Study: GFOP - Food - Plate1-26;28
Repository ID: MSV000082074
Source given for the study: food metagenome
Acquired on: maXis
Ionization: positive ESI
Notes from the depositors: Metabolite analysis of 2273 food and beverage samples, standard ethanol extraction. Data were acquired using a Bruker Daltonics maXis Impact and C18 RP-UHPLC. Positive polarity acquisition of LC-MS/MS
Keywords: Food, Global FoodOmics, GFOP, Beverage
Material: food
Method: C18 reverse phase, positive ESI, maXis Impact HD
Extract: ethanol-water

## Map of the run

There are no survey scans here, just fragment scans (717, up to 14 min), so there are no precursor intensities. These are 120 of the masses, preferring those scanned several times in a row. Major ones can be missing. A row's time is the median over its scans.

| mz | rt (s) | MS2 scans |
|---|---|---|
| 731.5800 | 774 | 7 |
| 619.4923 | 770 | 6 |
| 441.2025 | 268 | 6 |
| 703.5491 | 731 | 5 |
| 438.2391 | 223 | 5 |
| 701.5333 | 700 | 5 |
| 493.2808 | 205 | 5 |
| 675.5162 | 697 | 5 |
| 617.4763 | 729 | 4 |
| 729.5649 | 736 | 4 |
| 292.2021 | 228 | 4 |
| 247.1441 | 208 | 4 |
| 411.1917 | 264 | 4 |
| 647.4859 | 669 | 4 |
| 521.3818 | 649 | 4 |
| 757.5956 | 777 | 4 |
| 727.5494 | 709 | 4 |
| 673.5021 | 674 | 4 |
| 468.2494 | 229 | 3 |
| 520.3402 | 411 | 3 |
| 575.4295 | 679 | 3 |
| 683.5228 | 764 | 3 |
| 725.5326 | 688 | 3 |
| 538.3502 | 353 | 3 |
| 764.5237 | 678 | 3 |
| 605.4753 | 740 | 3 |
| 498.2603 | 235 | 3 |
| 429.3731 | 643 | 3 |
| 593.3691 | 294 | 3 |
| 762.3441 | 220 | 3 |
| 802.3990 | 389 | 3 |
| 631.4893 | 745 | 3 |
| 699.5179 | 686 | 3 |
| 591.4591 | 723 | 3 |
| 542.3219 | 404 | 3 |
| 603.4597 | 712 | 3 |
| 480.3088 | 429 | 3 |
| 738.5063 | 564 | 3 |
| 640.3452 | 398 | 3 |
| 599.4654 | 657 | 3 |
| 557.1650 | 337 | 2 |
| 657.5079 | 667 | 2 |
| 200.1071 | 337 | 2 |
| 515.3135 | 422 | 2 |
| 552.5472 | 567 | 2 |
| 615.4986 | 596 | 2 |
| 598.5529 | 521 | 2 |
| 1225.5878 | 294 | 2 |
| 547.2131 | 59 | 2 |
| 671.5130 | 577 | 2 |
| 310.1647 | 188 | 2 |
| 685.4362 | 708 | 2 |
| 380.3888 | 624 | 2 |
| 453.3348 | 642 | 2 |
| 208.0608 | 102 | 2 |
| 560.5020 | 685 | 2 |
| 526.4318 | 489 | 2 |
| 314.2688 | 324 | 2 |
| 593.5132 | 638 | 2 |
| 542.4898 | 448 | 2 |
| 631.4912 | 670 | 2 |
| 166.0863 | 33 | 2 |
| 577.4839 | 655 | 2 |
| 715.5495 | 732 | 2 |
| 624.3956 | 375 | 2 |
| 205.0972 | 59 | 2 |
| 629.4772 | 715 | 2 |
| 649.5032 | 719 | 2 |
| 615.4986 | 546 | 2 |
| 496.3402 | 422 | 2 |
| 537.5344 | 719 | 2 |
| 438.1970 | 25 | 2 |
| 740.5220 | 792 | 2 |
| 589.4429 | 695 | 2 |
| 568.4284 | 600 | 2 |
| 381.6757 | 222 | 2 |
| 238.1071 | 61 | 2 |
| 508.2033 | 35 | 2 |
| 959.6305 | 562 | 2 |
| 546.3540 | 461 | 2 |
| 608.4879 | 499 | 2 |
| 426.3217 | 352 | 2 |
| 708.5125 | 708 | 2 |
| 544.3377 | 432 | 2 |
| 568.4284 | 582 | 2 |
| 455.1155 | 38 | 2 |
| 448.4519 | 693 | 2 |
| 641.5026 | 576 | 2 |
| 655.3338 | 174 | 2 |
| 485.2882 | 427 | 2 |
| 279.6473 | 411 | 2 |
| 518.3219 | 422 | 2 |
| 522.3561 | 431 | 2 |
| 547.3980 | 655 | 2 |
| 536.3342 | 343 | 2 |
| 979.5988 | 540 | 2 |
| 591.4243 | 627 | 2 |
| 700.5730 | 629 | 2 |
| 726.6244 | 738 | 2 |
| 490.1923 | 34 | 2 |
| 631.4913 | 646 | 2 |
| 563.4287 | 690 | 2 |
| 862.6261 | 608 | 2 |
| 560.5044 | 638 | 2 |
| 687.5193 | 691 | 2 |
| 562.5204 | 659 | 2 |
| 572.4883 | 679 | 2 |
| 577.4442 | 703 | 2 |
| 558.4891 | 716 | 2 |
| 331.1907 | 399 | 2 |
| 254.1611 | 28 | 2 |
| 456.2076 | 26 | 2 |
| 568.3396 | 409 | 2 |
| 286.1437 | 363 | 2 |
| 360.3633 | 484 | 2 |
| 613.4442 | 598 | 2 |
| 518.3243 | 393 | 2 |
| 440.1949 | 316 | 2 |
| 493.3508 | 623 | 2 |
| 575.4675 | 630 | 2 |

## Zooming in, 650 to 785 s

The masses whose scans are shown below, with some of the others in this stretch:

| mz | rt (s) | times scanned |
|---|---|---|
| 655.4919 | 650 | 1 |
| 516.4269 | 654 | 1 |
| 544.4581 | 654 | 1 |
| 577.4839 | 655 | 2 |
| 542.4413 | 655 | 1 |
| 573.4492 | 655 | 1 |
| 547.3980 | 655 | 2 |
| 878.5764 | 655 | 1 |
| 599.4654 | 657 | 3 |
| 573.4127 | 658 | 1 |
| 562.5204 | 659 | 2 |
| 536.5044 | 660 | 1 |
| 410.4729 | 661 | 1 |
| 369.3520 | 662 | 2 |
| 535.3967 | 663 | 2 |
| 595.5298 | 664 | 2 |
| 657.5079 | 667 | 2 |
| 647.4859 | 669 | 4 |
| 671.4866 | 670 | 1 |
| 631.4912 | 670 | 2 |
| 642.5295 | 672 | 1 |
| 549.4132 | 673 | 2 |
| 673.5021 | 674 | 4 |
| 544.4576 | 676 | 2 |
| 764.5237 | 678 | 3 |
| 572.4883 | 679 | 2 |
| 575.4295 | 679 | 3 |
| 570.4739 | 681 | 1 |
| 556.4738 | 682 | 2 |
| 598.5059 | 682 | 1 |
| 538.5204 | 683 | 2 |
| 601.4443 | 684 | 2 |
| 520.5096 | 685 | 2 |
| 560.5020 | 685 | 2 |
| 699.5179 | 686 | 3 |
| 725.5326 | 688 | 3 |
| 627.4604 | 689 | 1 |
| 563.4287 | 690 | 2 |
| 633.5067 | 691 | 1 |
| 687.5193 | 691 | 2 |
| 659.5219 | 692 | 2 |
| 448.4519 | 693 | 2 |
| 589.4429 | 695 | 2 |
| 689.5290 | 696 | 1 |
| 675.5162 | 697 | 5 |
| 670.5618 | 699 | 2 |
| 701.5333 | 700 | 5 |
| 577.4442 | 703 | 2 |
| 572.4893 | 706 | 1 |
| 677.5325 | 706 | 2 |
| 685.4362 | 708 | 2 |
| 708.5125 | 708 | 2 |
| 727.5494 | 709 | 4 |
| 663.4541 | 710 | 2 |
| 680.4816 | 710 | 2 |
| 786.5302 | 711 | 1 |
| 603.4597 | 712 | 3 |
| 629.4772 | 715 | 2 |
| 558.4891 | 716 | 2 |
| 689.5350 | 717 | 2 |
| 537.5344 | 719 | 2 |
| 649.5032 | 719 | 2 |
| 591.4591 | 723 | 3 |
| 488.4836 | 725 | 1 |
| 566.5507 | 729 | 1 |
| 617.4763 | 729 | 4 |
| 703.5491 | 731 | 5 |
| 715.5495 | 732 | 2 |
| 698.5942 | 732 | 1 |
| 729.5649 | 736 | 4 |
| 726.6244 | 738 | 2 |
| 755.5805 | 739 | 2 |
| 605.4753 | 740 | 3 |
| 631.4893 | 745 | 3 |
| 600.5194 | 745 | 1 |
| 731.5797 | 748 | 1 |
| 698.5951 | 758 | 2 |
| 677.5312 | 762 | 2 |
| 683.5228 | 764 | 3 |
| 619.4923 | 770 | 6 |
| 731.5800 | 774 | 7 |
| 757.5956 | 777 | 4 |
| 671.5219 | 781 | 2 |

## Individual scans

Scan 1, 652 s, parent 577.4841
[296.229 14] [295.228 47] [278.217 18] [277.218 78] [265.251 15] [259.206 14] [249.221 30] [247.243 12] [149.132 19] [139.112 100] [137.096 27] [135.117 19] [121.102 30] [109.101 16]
Tentative composition C36H65O5+. Another ion of the same compound would help confirm this. (p = 0.57).
Peak formulas, by exact mass:
- 109.101 C8H13+
- 121.102 C9H13+
- 135.117 C10H15+
- 137.096 C9H13O+
- 139.112 C9H15O+
- 149.132 C11H17+
- 247.243 C18H31+
- 249.221 C17H29O+
- 259.206 C18H27O+
- 295.228 C18H31O3+

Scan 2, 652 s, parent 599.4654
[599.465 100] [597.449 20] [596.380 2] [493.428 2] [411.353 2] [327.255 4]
Tentative composition C36H64NaO5+. A better scan would help confirm this.

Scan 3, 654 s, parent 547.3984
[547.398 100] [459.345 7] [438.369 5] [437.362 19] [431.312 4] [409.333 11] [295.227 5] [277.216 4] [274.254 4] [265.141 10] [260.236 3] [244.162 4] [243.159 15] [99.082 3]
Tentative composition C31H56NaO6+.
Peak formulas, by exact mass:
- 243.159 C13H23O4+
- 265.141 C13H22NaO4+
- 277.216 C18H29O2+
- 295.227 C18H31O3+
- 409.333 C25H45O4+
- 431.312 C25H44NaO4+
- 459.345 C27H48NaO4+ (loss of C4H8O2)

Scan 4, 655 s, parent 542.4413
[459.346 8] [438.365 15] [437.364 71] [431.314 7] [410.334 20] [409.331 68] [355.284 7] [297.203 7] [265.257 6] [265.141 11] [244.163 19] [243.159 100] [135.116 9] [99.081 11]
Tentative composition C31H60NO6+.
Peak formulas, by exact mass:
- 99.081 C6H11O+
- 135.116 C10H15+
- 243.159 C13H23O4+
- 355.284 C21H39O4+
- 409.331 C25H45O4+
- 437.364 C27H49O4+

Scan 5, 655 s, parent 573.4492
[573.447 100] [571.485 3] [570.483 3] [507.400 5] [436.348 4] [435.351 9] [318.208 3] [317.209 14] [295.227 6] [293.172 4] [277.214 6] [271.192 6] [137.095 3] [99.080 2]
Tentative composition C34H62NaO5+. A better scan would help confirm this. (p = 0.74).
Peak formulas, by exact mass:
- 99.080 C6H11O+
- 137.095 C9H13O+
- 277.214 C16H30NaO2+
- 293.172 C15H26NaO4+
- 295.227 C18H31O3+
- 317.209 C18H30NaO3+
- 573.447 C34H62NaO5+ (precursor)

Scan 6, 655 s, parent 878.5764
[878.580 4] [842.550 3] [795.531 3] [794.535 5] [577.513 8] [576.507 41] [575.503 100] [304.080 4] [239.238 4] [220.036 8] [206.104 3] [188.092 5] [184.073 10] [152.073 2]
[M+H]+ of C45H84NO13P; a weak lead is CCCCCC=CCC=CCCCCCCCC(=O)OC(COC(=O)CCCCCCCCCCCCCCC)COP(=O)(O)OCCNCC1(O)OCC(O)C(O)C1O or something close to it. (p = 0.60). Likely class: Glycerophospholipids.
Peak formulas, by exact mass:
- 184.073 C5H15NO4P+
- 188.092 C8H14NO4+
- 575.503 C37H67O4+
- 794.535 C44H77NO9P+
- 878.580 C45H85NO13P+ (precursor)

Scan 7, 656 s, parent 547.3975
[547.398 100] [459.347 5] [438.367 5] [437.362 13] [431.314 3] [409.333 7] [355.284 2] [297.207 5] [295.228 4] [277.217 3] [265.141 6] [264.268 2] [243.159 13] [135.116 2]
Tentative composition C31H56NaO6+.
Peak formulas, by exact mass:
- 135.116 C10H15+
- 243.159 C13H23O4+
- 265.141 C13H22NaO4+
- 277.217 C18H29O2+
- 295.228 C18H31O3+
- 297.207 C17H29O4+
- 355.284 C21H39O4+
- 409.333 C25H45O4+
- 431.314 C25H44NaO4+
- 459.347 C29H47O4+
- 547.398 C31H56NaO6+ (precursor)

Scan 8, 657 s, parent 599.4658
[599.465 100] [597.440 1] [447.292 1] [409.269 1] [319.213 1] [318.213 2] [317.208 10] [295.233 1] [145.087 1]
Ion C36H64NaO5+, likely [M+Na]+ of C36H64O5; structure open. (p = 0.72). Likely class: Fatty Acyls.
Peak formulas, by exact mass:
- 145.087 C7H13O3+
- 317.208 C18H30NaO3+
- 599.465 C36H64NaO5+ (precursor)

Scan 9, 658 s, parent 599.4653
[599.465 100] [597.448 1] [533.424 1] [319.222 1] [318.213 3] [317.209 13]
Ion C36H64NaO5+, likely [M+Na]+ of C36H64O5; structure open. (p = 0.73). Likely class: Fatty Acyls.
Peak formulas, by exact mass:
- 317.209 C18H30NaO3+
- 599.465 C36H64NaO5+ (precursor)

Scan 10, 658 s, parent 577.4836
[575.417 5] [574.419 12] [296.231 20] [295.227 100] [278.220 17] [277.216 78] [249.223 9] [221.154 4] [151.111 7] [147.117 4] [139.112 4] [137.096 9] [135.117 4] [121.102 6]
Appears at about the same time as scan 8, and the two masses fit one molecule, C36H64O5, as [M+Na]+ there and [M+H]+ here. So this ion is probably C36H65O5+.
Peak formulas, by exact mass:
- 121.102 C9H13+
- 135.117 C10H15+
- 137.096 C9H13O+
- 139.112 C9H15O+
- 147.117 C11H15+
- 151.111 C10H15O+
- 277.216 C18H29O2+
- 295.227 C18H31O3+

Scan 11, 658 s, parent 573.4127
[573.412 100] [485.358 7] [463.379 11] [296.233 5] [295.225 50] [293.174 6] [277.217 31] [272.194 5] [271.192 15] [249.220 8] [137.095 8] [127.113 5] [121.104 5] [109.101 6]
Tentative composition C33H58NaO6+.
Peak formulas, by exact mass:
- 109.101 C8H13+
- 127.113 C8H15O+
- 137.095 C7H14NaO+
- 277.217 C18H29O2+
- 295.225 C16H32NaO3+
- 463.379 C29H51O4+
- 573.412 C33H58NaO6+ (precursor)

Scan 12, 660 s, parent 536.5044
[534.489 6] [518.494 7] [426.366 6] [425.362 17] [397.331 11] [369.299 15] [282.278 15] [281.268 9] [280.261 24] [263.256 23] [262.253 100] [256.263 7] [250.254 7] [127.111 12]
A weak lead: Cer 34:2;O2, C34H65NO3, [M+H]+. Another ion of the same compound would help confirm this. (p = 0.54).
Peak formulas, by exact mass:
- 127.111 C8H15O+
- 250.254 C17H32N+
- 256.263 C16H34NO+
- 262.253 C18H32N+
- 518.494 C34H64NO2+ (loss of H2O)

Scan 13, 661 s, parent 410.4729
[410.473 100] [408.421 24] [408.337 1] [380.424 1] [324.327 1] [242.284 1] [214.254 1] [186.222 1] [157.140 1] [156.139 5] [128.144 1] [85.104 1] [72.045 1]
Tentative composition C28H60N+. A better scan would help confirm this.

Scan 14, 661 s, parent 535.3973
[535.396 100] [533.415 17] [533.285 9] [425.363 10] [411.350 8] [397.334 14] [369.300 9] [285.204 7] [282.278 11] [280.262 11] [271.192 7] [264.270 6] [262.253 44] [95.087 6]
The ion is C30H56NaO6+. A better scan would help confirm this.

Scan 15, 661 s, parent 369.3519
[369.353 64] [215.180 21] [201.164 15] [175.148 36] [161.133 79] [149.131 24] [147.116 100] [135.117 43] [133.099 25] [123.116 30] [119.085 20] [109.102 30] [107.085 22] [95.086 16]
[M+H-H2O]+ of C27H46O; best candidate, uncertain: Cholesterol, CC(C)CCCC(C)C1CCC2C3CC=C4CC(O)CCC4(C)C3CCC12C. (p = 0.60). Likely class: Steroids and steroid derivatives.
Candidates for C27H46O [M+H-H2O]+, with the chance of each:
- Cholesterol, CC(C)CCCC(C)C1CCC2C3CC=C4CC(O)CCC4(C)C3CCC12C, p=0.60
- something else, p=0.40
Peak formulas, by exact mass:
- 95.086 C7H11+
- 107.085 C8H11+
- 109.102 C8H13+
- 119.085 C9H11+
- 123.116 C9H15+
- 135.117 C10H15+
- 147.116 C11H15+
- 161.133 C12H17+
- 175.148 C13H19+
- 201.164 C15H21+
- 215.180 C16H23+
- 369.353 C27H45+ (precursor)

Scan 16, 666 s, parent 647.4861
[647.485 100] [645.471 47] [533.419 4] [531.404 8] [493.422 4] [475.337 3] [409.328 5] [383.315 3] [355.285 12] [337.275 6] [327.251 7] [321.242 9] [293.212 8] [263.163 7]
Tentative composition C37H68NaO7+. A better scan would help confirm this. (p = 0.75).
Peak formulas, by exact mass:
- 263.163 C14H24NaO3+
- 293.212 C18H29O3+
- 321.242 C20H33O3+
- 327.251 C17H36NaO4+
- 337.275 C21H37O3+
- 355.285 C21H39O4+
- 383.315 C23H43O4+
- 409.328 C23H46NaO4+
- 493.422 C29H58NaO4+
- 531.404 C31H56NaO5+
- 647.485 C37H68NaO7+ (precursor)

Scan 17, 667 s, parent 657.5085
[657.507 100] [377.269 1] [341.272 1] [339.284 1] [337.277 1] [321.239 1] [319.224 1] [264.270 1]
Tentative composition C39H70NaO6+. A better scan would help confirm this.

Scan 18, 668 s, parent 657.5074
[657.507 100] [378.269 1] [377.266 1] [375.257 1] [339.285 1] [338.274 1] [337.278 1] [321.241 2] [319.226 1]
Tentative composition C39H70NaO6+. A better scan would help confirm this. (p = 0.88).
Peak formulas, by exact mass:
- 319.226 C20H31O3+
- 321.241 C18H34NaO3+
- 377.266 C21H38NaO4+
- 657.507 C39H70NaO6+ (precursor)

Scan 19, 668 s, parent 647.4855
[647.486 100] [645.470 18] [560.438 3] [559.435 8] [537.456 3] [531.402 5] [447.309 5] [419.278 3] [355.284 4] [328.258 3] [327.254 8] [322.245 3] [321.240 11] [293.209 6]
Tentative composition C37H68NaO7+. A better scan would help confirm this. (p = 0.75).
Peak formulas, by exact mass:
- 293.209 C16H30NaO3+
- 321.240 C18H34NaO3+
- 327.254 C19H35O4+
- 355.284 C21H39O4+
- 419.278 C23H40NaO5+
- 447.309 C25H44NaO5+
- 531.402 C31H56NaO5+
- 647.486 C37H68NaO7+ (precursor)

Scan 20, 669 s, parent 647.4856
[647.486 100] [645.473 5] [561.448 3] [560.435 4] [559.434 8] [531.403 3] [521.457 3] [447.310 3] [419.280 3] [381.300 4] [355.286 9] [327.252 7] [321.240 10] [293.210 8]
Tentative composition C37H68NaO7+.
Peak formulas, by exact mass:
- 293.210 C16H30NaO3+
- 321.240 C18H34NaO3+
- 327.252 C17H36NaO4+
- 355.286 C21H39O4+
- 381.300 C23H41O4+
- 521.457 C33H61O4+
- 531.403 C31H56NaO5+
- 559.434 C33H60NaO5+ (loss of C4H8O2)
- 561.448 C33H62NaO5+ (loss of C4H6O2)
- 647.486 C37H68NaO7+ (precursor)

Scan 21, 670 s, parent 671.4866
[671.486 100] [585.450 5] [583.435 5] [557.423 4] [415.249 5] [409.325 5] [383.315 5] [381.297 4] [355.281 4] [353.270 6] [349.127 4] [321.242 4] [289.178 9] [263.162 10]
Tentative composition C39H68NaO7+. (p = 0.53).
Peak formulas, by exact mass:
- 263.162 C14H24NaO3+
- 289.178 C16H26NaO3+
- 321.242 C20H33O3+
- 349.127 C16H22NaO7+
- 353.270 C21H37O4+
- 355.281 C19H40NaO4+
- 381.297 C21H42NaO4+
- 383.315 C23H43O4+
- 671.486 C39H68NaO7+ (precursor)

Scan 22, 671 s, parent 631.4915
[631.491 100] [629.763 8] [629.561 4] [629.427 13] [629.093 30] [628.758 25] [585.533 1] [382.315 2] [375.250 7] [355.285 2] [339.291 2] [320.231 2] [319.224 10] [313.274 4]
Tentative composition C37H68NaO6+.

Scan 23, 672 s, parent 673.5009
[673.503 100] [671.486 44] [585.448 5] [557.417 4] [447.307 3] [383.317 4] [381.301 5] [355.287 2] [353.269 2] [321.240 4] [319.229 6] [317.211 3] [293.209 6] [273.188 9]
Tentative composition C39H70NaO7+. A better scan would help confirm this.

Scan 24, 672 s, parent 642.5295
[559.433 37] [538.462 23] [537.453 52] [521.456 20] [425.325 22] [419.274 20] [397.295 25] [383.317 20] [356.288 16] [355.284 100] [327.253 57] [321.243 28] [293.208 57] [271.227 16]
Tentative composition C37H72NO7+. (p = 0.54).
Peak formulas, by exact mass:
- 271.227 C16H31O3+
- 321.243 C20H33O3+
- 327.253 C19H35O4+
- 355.284 C21H39O4+
- 383.317 C23H43O4+
- 397.295 C23H41O5+
- 425.325 C25H45O5+
- 521.456 C33H61O4+
- 537.453 C33H61O5+
- 538.462 C36H60NO2+

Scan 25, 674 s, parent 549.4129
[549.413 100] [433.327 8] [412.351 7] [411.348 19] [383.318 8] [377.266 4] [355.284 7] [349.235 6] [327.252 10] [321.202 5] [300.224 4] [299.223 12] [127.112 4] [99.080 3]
Tentative composition C31H58NaO6+.
Peak formulas, by exact mass:
- 99.080 C6H11O+
- 127.112 C8H15O+
- 299.223 C17H31O4+
- 327.252 C17H36NaO4+
- 349.235 C19H34NaO4+
- 355.284 C21H39O4+
- 377.266 C21H38NaO4+
- 411.348 C25H47O4+
- 549.413 C31H58NaO6+ (precursor)

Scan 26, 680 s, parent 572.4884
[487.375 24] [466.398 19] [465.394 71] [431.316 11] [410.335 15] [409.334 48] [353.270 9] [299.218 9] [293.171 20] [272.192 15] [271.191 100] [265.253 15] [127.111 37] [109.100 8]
Tentative composition C33H66NO6+.

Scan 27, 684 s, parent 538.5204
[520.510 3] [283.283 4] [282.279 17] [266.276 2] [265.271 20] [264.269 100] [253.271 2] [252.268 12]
ceramide; Cer 18:1;O2/16:0; C34H67NO3; [M+H]+. Double-bond positions are not determined.
Peak formulas, by exact mass:
- 252.268 C17H34N+
- 264.269 C18H34N+
- 282.279 C18H36NO+

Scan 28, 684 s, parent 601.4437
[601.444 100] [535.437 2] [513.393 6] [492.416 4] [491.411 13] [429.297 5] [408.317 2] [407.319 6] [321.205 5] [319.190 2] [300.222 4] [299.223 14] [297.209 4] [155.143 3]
Tentative composition C35H62NaO6+.
Peak formulas, by exact mass:
- 155.143 C10H19O+
- 299.223 C17H31O4+
- 321.205 C17H30NaO4+
- 429.297 C25H42NaO4+
- 491.411 C31H55O4+
- 535.437 C33H59O5+ (loss of C2H3NaO)
- 601.444 C35H62NaO6+ (precursor)

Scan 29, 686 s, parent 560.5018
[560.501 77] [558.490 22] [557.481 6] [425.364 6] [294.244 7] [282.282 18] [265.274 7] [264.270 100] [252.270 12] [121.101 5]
Elutes with scan 27, and the two masses fit one molecule, C34H67NO3, as [M+H]+ there and [M+Na]+ here. Probably Cer 34:1;O2, C34H67NO3, as [M+Na]+. Another ion of the same compound would help confirm this. (p = 0.73).
Peak formulas, by exact mass:
- 121.101 C9H13+
- 252.270 C17H34N+
- 264.270 C18H34N+
- 294.244 C18H32NO2+
- 560.501 C34H67NNaO3+ (precursor)

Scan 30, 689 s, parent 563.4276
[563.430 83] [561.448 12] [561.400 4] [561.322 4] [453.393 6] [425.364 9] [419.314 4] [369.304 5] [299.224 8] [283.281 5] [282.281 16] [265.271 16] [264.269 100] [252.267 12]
The ion is C32H60NaO6+. A better scan would help confirm this. Some main peaks are unassigned, so the spectrum may be mixed.

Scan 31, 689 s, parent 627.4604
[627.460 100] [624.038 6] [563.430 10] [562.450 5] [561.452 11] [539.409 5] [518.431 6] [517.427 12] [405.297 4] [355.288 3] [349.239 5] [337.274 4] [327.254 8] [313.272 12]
The ion is C37H64NaO6+. (p = 0.93). Likely class: Glycerolipids. A better scan would help confirm this.
Peak formulas, by exact mass:
- 327.254 C19H35O4+
- 337.274 C21H37O3+
- 405.297 C23H42NaO4+
- 517.427 C33H57O4+
- 561.452 C35H61O5+ (loss of C2H3NaO)
- 627.460 C37H64NaO6+ (precursor)

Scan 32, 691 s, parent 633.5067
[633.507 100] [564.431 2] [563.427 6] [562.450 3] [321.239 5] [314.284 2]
Tentative composition C37H70NaO6+.

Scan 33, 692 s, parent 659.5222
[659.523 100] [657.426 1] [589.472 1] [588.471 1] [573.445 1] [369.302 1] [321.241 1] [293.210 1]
Tentative composition C39H72NaO6+. A better scan would help confirm this.

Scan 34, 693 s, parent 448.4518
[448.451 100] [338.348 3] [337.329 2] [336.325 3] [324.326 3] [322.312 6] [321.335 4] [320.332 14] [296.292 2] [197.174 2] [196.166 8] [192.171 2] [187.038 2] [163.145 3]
Tentative composition C30H58NO+.

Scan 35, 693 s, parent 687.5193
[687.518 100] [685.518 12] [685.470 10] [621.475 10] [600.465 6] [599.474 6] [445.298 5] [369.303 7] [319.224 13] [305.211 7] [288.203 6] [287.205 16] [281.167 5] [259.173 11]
Tentative composition C40H72NaO7+. A better scan would help confirm this.

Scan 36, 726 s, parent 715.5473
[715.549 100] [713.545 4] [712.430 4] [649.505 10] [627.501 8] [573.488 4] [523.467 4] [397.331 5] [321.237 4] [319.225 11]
Tentative composition C42H76NaO7+. (p = 0.59).
Peak formulas, by exact mass:
- 319.225 C18H32NaO3+
- 397.331 C24H45O4+
- 627.501 C40H67O5+
- 649.505 C39H69O7+ (loss of C3H7Na)

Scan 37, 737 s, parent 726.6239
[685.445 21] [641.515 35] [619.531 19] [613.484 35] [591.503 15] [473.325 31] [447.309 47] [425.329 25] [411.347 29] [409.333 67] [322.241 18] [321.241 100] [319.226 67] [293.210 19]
No annotation.

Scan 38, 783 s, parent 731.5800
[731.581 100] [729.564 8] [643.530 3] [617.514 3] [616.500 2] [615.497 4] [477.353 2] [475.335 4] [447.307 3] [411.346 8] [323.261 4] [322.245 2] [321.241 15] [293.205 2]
No annotation.

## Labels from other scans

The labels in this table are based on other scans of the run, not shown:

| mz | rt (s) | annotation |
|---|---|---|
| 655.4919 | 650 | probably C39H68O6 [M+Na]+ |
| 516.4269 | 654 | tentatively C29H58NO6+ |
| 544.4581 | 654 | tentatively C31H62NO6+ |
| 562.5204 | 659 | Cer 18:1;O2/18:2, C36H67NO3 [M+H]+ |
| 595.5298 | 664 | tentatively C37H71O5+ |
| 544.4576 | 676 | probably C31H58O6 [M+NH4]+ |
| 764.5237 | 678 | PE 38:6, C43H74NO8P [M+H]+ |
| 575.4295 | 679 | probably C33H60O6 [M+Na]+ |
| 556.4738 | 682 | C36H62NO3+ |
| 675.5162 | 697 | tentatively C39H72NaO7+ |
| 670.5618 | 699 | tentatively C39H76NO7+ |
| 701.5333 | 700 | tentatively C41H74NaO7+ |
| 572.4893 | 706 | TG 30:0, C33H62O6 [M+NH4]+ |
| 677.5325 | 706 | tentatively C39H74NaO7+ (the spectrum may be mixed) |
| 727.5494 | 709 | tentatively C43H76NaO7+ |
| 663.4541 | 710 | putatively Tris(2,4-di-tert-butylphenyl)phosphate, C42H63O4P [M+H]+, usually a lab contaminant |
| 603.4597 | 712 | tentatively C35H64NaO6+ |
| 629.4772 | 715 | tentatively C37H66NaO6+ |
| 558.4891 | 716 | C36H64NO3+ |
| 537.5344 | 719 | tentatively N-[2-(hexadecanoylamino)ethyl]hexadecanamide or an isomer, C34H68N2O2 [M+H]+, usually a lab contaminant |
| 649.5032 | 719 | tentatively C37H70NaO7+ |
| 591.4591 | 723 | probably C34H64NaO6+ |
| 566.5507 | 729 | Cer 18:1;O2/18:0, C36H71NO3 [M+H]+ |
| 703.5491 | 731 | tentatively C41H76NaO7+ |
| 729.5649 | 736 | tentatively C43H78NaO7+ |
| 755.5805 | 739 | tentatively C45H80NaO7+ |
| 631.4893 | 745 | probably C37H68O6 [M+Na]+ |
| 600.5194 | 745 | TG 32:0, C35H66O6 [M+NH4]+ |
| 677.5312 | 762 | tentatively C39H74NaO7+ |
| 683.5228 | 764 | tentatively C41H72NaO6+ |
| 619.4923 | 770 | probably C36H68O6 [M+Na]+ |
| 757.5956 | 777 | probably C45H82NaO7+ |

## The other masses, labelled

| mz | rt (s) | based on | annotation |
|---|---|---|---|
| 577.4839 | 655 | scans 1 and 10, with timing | probably [M+H]+ of the molecule that gives 599.4654 (C36H64O5) |
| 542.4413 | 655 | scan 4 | tentatively C31H60NO6+ |
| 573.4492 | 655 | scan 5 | tentatively C34H62NaO5+ |
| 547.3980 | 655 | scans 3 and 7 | tentatively C31H56NaO6+ |
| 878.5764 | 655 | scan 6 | tentatively CCCCCC=CCC=CCCCCCCCC(=O)OC(COC(=O)CCCCCCCCCCCCCCC)COP(=O)(O)OCCNCC1(O)OCC(O)C(O)C1O or an isomer, C45H84NO13P [M+H]+ |
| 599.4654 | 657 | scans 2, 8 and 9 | probably C36H64O5 [M+Na]+ |
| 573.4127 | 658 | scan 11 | tentatively C33H58NaO6+ |
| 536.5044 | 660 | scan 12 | tentatively Cer 34:2;O2, C34H65NO3 [M+H]+ |
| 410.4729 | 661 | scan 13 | tentatively C28H60N+ |
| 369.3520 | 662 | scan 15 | tentatively Cholesterol, C27H46O [M+H-H2O]+ |
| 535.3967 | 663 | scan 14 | probably C30H56NaO6+ |
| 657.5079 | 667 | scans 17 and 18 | tentatively C39H70NaO6+ |
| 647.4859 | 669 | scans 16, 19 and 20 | tentatively C37H68NaO7+ |
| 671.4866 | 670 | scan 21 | tentatively C39H68NaO7+ |
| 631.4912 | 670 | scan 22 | tentatively C37H68NaO6+ |
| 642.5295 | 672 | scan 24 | tentatively C37H72NO7+ |
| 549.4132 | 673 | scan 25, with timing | probably [M+Na]+ of the molecule that gives 544.4576 (C31H58O6) |
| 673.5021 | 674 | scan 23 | tentatively C39H70NaO7+ |
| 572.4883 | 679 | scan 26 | tentatively C33H66NO6+ |
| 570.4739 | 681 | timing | probably [M+NH4]+ of the molecule that gives 575.4295 (C33H60O6) |
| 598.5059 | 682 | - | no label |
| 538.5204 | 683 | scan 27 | Cer 18:1;O2/16:0, C34H67NO3 [M+H]+ |
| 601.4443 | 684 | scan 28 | tentatively C35H62NaO6+ |
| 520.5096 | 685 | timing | probably [M+H-H2O]+ of the molecule that gives 538.5204 (Cer 18:1;O2/16:0) |
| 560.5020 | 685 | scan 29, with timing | probably [M+Na]+ of the molecule that gives 538.5204 (Cer 18:1;O2/16:0) |
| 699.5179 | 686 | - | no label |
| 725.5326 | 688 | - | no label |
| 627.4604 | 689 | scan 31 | probably C37H64NaO6+ |
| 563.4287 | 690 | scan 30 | probably C32H60NaO6+ (the spectrum may be mixed) |
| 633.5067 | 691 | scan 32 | tentatively C37H70NaO6+ |
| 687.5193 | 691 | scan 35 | tentatively C40H72NaO7+ |
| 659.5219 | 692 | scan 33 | tentatively C39H72NaO6+ |
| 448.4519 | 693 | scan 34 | tentatively C30H58NO+ |
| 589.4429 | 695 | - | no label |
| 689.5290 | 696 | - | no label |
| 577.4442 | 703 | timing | probably [M+Na]+ of the molecule that gives 572.4893 (TG 30:0) |
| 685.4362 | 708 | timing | probably [M+Na]+ of the molecule that gives 663.4541 (putatively Tris(2,4-di-tert-butylphenyl)phosphate), usually a lab contaminant |
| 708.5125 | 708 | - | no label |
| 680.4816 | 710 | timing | probably [M+NH4]+ of the molecule that gives 663.4541 (putatively Tris(2,4-di-tert-butylphenyl)phosphate), usually a lab contaminant |
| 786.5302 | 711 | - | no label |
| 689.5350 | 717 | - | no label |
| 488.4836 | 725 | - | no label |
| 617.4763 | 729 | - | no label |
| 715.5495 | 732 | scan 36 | tentatively C42H76NaO7+ |
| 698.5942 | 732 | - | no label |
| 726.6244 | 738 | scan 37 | no label |
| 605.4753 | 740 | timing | probably [M+Na]+ of the molecule that gives 600.5194 (TG 32:0) |
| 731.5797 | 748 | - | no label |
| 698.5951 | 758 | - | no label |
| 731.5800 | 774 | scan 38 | no label |
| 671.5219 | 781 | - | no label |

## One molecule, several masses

- At 657 s, 2 masses probably come from one molecule, C36H64O5: 599.4654 [M+Na]+ and 577.4839 [M+H]+.
- At 676 s, 2 masses probably come from one molecule, C31H58O6: 544.4576 [M+NH4]+ and 549.4132 [M+Na]+.
- At 679 s, 2 masses probably come from one molecule, C33H60O6: 575.4295 [M+Na]+ and 570.4739 [M+NH4]+.
- At 683 s, 3 masses probably come from one molecule, Cer 18:1;O2/16:0 (C34H67NO3): 538.5204 [M+H]+, 560.5020 [M+Na]+ and 520.5096 [M+H-H2O]+.
- At 706 s, 2 masses probably come from one molecule, TG 30:0 (C33H62O6): 572.4893 [M+NH4]+ and 577.4442 [M+Na]+.
- At 710 s, 3 masses probably come from one molecule, putatively Tris(2,4-di-tert-butylphenyl)phosphate (C42H63O4P), usually a lab contaminant: 663.4541 [M+H]+, 685.4362 [M+Na]+ and 680.4816 [M+NH4]+.
- At 745 s, 2 masses probably come from one molecule, TG 32:0 (C35H66O6): 600.5194 [M+NH4]+ and 605.4753 [M+Na]+.